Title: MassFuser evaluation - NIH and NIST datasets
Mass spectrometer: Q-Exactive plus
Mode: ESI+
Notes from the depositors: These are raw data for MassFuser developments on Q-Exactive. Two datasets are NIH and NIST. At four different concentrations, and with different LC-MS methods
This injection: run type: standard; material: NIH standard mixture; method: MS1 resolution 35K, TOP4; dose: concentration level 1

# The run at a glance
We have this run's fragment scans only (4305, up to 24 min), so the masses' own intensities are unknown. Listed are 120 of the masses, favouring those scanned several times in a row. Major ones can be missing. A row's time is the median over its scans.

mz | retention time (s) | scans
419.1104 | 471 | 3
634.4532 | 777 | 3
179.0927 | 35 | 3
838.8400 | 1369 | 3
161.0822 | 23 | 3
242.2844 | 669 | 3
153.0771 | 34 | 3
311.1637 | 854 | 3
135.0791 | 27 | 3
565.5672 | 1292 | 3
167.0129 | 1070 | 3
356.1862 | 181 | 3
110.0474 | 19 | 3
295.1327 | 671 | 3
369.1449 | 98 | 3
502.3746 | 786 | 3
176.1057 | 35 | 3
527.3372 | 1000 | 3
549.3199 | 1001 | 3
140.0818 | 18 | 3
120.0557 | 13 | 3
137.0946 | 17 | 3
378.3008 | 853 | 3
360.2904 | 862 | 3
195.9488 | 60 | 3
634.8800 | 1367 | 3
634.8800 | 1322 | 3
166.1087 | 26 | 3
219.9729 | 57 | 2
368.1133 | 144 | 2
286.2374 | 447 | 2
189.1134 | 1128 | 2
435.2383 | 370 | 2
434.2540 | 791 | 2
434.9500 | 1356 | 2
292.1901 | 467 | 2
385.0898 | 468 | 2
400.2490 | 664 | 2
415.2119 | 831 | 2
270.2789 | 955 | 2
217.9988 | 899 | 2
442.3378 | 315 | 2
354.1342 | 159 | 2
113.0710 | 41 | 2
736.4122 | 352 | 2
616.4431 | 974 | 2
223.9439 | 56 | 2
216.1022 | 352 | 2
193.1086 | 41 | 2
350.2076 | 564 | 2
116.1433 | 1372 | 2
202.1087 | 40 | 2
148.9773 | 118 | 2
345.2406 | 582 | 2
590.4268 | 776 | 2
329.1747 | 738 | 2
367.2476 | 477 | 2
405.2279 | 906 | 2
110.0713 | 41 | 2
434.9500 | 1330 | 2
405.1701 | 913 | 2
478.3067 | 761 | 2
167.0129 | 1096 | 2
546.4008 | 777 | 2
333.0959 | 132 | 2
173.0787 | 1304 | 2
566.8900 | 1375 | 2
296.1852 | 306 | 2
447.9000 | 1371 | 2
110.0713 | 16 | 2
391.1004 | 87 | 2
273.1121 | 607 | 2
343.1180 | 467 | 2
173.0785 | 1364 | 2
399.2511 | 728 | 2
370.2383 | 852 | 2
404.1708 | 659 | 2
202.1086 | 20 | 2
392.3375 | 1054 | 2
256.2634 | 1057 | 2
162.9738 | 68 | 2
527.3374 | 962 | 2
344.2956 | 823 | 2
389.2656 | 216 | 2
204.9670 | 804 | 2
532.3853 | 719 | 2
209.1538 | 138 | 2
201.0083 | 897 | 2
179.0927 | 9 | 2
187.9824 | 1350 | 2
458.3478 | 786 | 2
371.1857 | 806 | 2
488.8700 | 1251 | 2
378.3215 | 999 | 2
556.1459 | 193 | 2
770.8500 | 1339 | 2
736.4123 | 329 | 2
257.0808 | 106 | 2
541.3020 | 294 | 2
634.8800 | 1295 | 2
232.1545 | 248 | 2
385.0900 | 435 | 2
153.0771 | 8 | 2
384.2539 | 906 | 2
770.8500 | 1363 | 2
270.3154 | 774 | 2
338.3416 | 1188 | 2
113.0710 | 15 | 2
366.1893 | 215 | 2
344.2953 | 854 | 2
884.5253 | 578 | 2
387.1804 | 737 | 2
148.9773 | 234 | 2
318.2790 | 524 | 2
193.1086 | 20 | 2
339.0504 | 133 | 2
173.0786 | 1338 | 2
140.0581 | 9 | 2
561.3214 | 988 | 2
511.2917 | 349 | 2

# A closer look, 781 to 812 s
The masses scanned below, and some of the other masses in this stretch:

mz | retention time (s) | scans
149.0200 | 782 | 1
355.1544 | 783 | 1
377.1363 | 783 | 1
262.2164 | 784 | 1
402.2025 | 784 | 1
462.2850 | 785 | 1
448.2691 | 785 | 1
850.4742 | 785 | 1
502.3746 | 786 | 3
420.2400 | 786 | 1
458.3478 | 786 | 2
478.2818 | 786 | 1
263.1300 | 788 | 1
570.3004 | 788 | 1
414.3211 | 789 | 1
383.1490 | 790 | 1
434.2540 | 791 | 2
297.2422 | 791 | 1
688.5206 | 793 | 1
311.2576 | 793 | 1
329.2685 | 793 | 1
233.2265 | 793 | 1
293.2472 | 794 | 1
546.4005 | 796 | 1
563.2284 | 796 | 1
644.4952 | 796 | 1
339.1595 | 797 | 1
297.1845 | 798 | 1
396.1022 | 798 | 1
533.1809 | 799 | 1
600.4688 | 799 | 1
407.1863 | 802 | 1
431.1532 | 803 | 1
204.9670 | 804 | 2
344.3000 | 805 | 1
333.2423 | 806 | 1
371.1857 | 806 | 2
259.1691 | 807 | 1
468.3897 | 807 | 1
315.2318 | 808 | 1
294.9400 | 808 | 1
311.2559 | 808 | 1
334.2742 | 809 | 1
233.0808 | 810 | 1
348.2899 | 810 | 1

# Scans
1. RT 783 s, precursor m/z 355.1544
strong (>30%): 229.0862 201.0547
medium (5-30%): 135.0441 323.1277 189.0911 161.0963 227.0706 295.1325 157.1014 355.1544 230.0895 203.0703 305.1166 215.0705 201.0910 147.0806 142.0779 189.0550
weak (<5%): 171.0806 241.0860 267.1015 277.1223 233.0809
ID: Ion formula C21H23O5+; adduct and structure open. Estimated probability 0.95. Class: Coumarins and derivatives.
Peak formulas, by exact mass: 355.1544 C21H23O5+ (precursor); 323.1277 C20H19O4+; 305.1166 C20H17O3+; 295.1325 C19H19O3+; 241.0860 C15H13O3+; 229.0862 C14H13O3+; 227.0706 C14H11O3+; 215.0705 C13H11O3+; 203.0703 C12H11O3+; 201.0910 C13H13O2+; 201.0547 C12H9O3+; 189.0911 C12H13O2+; 189.0550 C11H9O3+; 171.0806 C12H11O+; 161.0963 C11H13O+; 157.1014 C12H13+; 147.0806 C10H11O+; 135.0441 C8H7O2+

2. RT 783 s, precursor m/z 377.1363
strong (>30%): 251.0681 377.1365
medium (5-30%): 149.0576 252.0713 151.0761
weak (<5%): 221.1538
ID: Ion C21H22NaO5+, likely [M+Na]+ of C21H22O5; structure open. Estimated probability 0.95.
Peak formulas, by exact mass: 377.1365 C21H22NaO5+ (precursor); 251.0681 C14H12NaO3+; 151.0761 C9H11O2+; 149.0576 C7H10NaO2+

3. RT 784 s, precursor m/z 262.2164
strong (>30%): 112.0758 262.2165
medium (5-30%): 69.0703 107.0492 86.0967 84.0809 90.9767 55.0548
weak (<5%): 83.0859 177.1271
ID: Ion formula C17H28NO+; adduct and structure open. Estimated probability 0.98. Class: Piperidines.
Peak formulas, by exact mass: 262.2165 C17H28NO+ (precursor); 112.0758 C6H10NO+; 107.0492 C7H7O+; 86.0967 C5H12N+; 84.0809 C5H10N+; 83.0859 C6H11+; 69.0703 C5H9+; 55.0548 C4H7+

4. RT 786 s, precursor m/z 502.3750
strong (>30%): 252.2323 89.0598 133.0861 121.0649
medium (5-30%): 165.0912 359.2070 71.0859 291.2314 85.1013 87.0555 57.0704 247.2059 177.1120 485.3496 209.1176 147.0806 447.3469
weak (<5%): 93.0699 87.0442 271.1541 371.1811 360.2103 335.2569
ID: Ion formula C27H52NO7+; adduct and structure open. Estimated probability 1.00. Class: Benzene and substituted derivatives.
Peak formulas, by exact mass: 485.3496 C27H49O7+; 359.2070 C18H31O7+; 252.2323 C16H30NO+; 247.2059 C17H27O+; 209.1176 C12H17O3+; 165.0912 C10H13O2+; 147.0806 C10H11O+; 121.0649 C8H9O+; 93.0699 C7H9+; 87.0442 C4H7O2+; 85.1013 C6H13+; 71.0859 C5H11+; 57.0704 C4H9+

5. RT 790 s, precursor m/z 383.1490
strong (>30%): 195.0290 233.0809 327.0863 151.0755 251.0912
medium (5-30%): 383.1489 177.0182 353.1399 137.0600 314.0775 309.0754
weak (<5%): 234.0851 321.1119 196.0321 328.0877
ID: Ion formula probably C22H23O6+. Estimated probability 0.88.
Peak formulas, by exact mass: 383.1489 C22H23O6+ (precursor); 353.1399 C21H21O5+; 327.0863 C18H15O6+; 321.1119 C20H17O4+; 309.0754 C18H13O5+; 251.0912 C13H15O5+; 233.0809 C13H13O4+; 195.0290 C9H7O5+; 177.0182 C9H5O4+; 151.0755 C9H11O2+; 137.0600 C8H9O2+

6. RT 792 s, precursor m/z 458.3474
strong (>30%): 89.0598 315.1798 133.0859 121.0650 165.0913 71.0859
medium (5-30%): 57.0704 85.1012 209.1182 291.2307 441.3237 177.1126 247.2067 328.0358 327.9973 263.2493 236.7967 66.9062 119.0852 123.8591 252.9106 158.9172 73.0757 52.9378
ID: Ion formula C25H48NO6+; adduct and structure open. Estimated probability 1.00. Class: Benzene and substituted derivatives.
Peak formulas, by exact mass: 315.1798 C16H27O6+; 247.2067 C17H27O+; 209.1182 C12H17O3+; 165.0913 C10H13O2+; 121.0650 C8H9O+; 119.0852 C9H11+; 85.1012 C6H13+; 71.0859 C5H11+; 57.0704 C4H9+

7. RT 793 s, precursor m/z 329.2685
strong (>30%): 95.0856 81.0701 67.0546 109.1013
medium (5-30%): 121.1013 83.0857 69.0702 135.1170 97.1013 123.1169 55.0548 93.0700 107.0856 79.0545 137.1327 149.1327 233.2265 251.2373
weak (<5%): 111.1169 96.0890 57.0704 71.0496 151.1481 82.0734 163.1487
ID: Ion C19H37O4+, likely [M+H]+ of C19H36O4; structure open. Estimated probability 0.83. Class: Fatty Acyls.
Peak formulas, by exact mass: 251.2373 C17H31O+; 233.2265 C17H29+; 149.1327 C11H17+; 137.1327 C10H17+; 135.1170 C10H15+; 123.1169 C9H15+; 121.1013 C9H13+; 111.1169 C8H15+; 109.1013 C8H13+; 107.0856 C8H11+; 97.1013 C7H13+; 95.0856 C7H11+; 93.0700 C7H9+; 83.0857 C6H11+; 81.0701 C6H9+; 79.0545 C6H7+; 71.0496 C4H7O+; 69.0702 C5H9+; 67.0546 C5H7+; 57.0704 C4H9+; 55.0548 C4H7+

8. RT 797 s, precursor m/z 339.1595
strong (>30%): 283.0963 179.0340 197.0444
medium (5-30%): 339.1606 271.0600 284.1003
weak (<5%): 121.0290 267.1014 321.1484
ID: Ion formula C21H23O4+; adduct and structure open. Estimated probability 0.99.
Peak formulas, by exact mass: 339.1606 C21H23O4+ (precursor); 283.0963 C17H15O4+; 179.0340 C9H7O4+; 121.0290 C7H5O2+

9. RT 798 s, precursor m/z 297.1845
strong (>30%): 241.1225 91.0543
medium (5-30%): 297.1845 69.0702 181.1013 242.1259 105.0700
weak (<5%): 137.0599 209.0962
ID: Neutral formula C20H24O2 ([M+H]+); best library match 3-methoxy-5-(2-phenylethyl)-2-prenylphenol, SMILES COc1cc(CCc2ccccc2)cc(O)c1CC=C(C)C. Stereochemistry is not determined.
Peak formulas, by exact mass: 297.1845 C20H25O2+ (precursor); 241.1225 C16H17O2+; 209.0962 C15H13O+; 181.1013 C14H13+; 137.0599 C8H9O2+; 105.0700 C8H9+; 91.0543 C7H7+ benzyl/tropylium

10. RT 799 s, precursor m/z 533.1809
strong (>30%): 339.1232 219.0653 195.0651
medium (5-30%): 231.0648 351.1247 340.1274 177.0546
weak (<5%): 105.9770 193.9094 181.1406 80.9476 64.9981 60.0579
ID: Ion C30H29O9+, likely [M+H]+ of C30H28O9; structure open. Estimated probability 0.99.
Candidates for C30H28O9 [M+H]+, with the chance of each: 15% CC(=O)c1c(O)c(C)c(O)c(Cc2c(O)c3c(c(C(=O)C=Cc4ccc(O)cc4)c2O)OC(C)(C)C=C3)c1O; 5% CC(=O)c1c(O)c(C)c(O)c(Cc2c3c(c(O)c4c2OC(c2ccc(O)cc2)CC4=O)C=CC(C)(C)O3)c1O; 80% not listed
Peak formulas, by exact mass: 339.1232 C20H19O5+; 231.0648 C13H11O4+; 219.0653 C12H11O4+; 195.0651 C10H11O4+; 177.0546 C10H9O3+

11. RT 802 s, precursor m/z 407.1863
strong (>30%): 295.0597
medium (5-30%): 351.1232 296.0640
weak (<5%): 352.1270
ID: Ion C25H27O5+, likely [M+H]+ of C25H26O5; structure open. Estimated probability 1.00. Class: Isoflavonoids.
Peak formulas, by exact mass: 351.1232 C21H19O5+; 295.0597 C17H11O5+

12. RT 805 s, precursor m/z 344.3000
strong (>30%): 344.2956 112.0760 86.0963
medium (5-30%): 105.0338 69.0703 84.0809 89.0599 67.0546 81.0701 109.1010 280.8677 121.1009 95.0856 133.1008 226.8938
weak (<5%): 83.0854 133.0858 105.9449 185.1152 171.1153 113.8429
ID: Fragments with one fitting formula: 133.1008 C10H13+, 133.0858 C6H13O3+, 121.1009 C9H13+, 112.0760 C6H10NO+, 109.1010 C8H13+, 95.0856 C7H11+, 89.0599 C4H9O2+, 86.0963 C5H12N+, 84.0809 C5H10N+, 83.0854 C6H11+, 81.0701 C6H9+, 69.0703 C5H9+, 67.0546 C5H7+. Possible markers: 89.0599 (polyethylene glycol unit), 86.0963 (leucine or isoleucine immonium), 84.0809 (lysine or pipecolate immonium).

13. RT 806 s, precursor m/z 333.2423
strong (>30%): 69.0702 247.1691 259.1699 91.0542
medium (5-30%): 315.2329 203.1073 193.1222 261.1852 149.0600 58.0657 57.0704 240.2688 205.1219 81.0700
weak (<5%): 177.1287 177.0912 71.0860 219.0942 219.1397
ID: Ion formula C21H33O3+; adduct and structure open. Estimated probability 0.99.
Peak formulas, by exact mass: 315.2329 C21H31O2+; 261.1852 C17H25O2+; 259.1699 C17H23O2+; 247.1691 C16H23O2+; 205.1219 C13H17O2+; 203.1073 C13H15O2+; 193.1222 C12H17O2+; 177.0912 C11H13O2+; 149.0600 C9H9O2+; 91.0542 C7H7+; 81.0700 C6H9+; 71.0860 C5H11+; 69.0702 C5H9+; 57.0704 C4H9+

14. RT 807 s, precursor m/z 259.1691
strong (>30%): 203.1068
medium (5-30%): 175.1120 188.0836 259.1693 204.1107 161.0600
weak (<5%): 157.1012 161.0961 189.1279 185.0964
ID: Ion formula C17H23O2+; adduct and structure open. Estimated probability 0.99.
Peak formulas, by exact mass: 259.1693 C17H23O2+ (precursor); 203.1068 C13H15O2+; 189.1279 C13H17O+; 188.0836 C12H12O2+•; 175.1120 C12H15O+; 161.0961 C11H13O+; 161.0600 C10H9O2+; 157.1012 C12H13+

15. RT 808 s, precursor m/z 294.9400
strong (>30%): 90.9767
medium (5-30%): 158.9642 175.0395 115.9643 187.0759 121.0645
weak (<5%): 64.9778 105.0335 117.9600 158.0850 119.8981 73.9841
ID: Likely salt cluster ion. Estimated probability 0.80.

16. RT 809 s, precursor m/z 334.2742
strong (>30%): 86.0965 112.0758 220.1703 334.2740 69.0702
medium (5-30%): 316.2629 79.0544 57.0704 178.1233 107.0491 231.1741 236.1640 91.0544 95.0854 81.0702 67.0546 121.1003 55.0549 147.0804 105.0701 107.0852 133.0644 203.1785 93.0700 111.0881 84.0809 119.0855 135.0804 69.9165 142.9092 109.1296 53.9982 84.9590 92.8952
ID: Ion formula C21H36NO2+; adduct and structure open. Estimated probability 0.99.
Peak formulas, by exact mass: 334.2740 C21H36NO2+ (precursor); 316.2629 C21H34NO+; 236.1640 C14H22NO2+; 231.1741 C16H23O+; 220.1703 C14H22NO+; 178.1233 C11H16NO+; 147.0804 C10H11O+; 135.0804 C9H11O+; 133.0644 C9H9O+; 121.1003 C9H13+; 119.0855 C9H11+; 112.0758 C6H10NO+; 107.0852 C8H11+; 107.0491 C7H7O+; 105.0701 C8H9+; 95.0854 C7H11+; 93.0700 C7H9+; 91.0544 C7H7+; 86.0965 C5H12N+; 84.0809 C5H10N+; 81.0702 C6H9+; 79.0544 C6H7+; 69.0702 C5H9+; 67.0546 C5H7+; 57.0704 C4H9+; 55.0549 C4H7+; 53.9982 C2NO+

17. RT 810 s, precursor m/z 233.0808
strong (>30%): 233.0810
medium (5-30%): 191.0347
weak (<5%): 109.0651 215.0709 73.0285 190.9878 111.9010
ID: Ion formula C13H13O4+; adduct and structure open. Estimated probability 0.96.
Peak formulas, by exact mass: 233.0810 C13H13O4+ (precursor); 215.0709 C13H11O3+; 191.0347 C10H7O4+; 109.0651 C7H9O+; 73.0285 C3H5O2+

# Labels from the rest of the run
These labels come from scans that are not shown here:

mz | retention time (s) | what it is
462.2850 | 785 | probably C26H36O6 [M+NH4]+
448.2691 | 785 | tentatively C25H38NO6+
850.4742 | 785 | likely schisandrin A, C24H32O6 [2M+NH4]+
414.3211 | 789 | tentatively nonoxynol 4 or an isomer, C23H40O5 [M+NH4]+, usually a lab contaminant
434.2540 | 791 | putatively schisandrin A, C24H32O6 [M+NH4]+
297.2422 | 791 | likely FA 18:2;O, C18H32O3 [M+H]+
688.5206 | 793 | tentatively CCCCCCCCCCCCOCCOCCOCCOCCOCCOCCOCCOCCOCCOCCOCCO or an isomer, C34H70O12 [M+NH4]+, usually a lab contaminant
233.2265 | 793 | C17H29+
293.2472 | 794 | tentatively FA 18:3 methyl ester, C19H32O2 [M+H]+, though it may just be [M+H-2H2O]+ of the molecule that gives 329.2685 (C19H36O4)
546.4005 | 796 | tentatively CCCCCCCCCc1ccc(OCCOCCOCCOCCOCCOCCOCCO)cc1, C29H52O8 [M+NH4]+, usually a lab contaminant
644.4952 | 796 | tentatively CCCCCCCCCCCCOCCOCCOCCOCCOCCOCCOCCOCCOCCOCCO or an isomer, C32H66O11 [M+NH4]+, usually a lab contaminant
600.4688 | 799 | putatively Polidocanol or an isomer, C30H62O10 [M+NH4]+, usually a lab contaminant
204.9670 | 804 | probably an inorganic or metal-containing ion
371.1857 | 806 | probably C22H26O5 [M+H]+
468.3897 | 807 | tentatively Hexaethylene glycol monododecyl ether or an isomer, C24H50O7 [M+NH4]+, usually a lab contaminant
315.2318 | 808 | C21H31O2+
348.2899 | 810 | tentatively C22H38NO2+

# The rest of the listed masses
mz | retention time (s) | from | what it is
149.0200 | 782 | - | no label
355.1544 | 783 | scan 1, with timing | probably [M+H]+ of the molecule that gives 377.1363 (C21H22O5)
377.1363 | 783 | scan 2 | probably C21H22O5 [M+Na]+
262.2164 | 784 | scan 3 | C17H28NO+
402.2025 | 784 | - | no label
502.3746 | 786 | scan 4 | C27H52NO7+, in a PEG-type series, so probably a contaminant
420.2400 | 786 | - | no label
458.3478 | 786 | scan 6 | C25H48NO6+, in a PEG-type series, so probably a contaminant
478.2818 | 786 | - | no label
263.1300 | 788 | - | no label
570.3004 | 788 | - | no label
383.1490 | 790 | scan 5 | tentatively C22H23O6+
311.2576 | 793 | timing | probably [M+H-H2O]+ of the molecule that gives 329.2685 (C19H36O4)
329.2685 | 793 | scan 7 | probably C19H36O4 [M+H]+
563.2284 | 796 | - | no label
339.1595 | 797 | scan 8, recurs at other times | C21H23O4+ (perhaps background, or a peak's tail)
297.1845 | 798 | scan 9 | putatively 3-methoxy-5-(2-phenylethyl)-2-prenylphenol, C20H24O2 [M+H]+
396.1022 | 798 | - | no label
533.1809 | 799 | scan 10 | probably C30H28O9 [M+H]+
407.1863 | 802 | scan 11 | probably C25H26O5 [M+H]+
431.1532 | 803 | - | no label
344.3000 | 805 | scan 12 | no label
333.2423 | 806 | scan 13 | C21H33O3+
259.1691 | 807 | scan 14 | C17H23O2+
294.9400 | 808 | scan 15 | probably a salt cluster ion
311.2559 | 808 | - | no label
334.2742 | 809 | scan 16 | C21H36NO2+
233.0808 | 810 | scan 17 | C13H13O4+

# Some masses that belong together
- At 783 s, 2 masses probably come from one molecule, C21H22O5: 377.1363 [M+Na]+ and 355.1544 [M+H]+.
- At 793 s, 2 masses probably come from one molecule, C19H36O4: 329.2685 [M+H]+ and 311.2576 [M+H-H2O]+.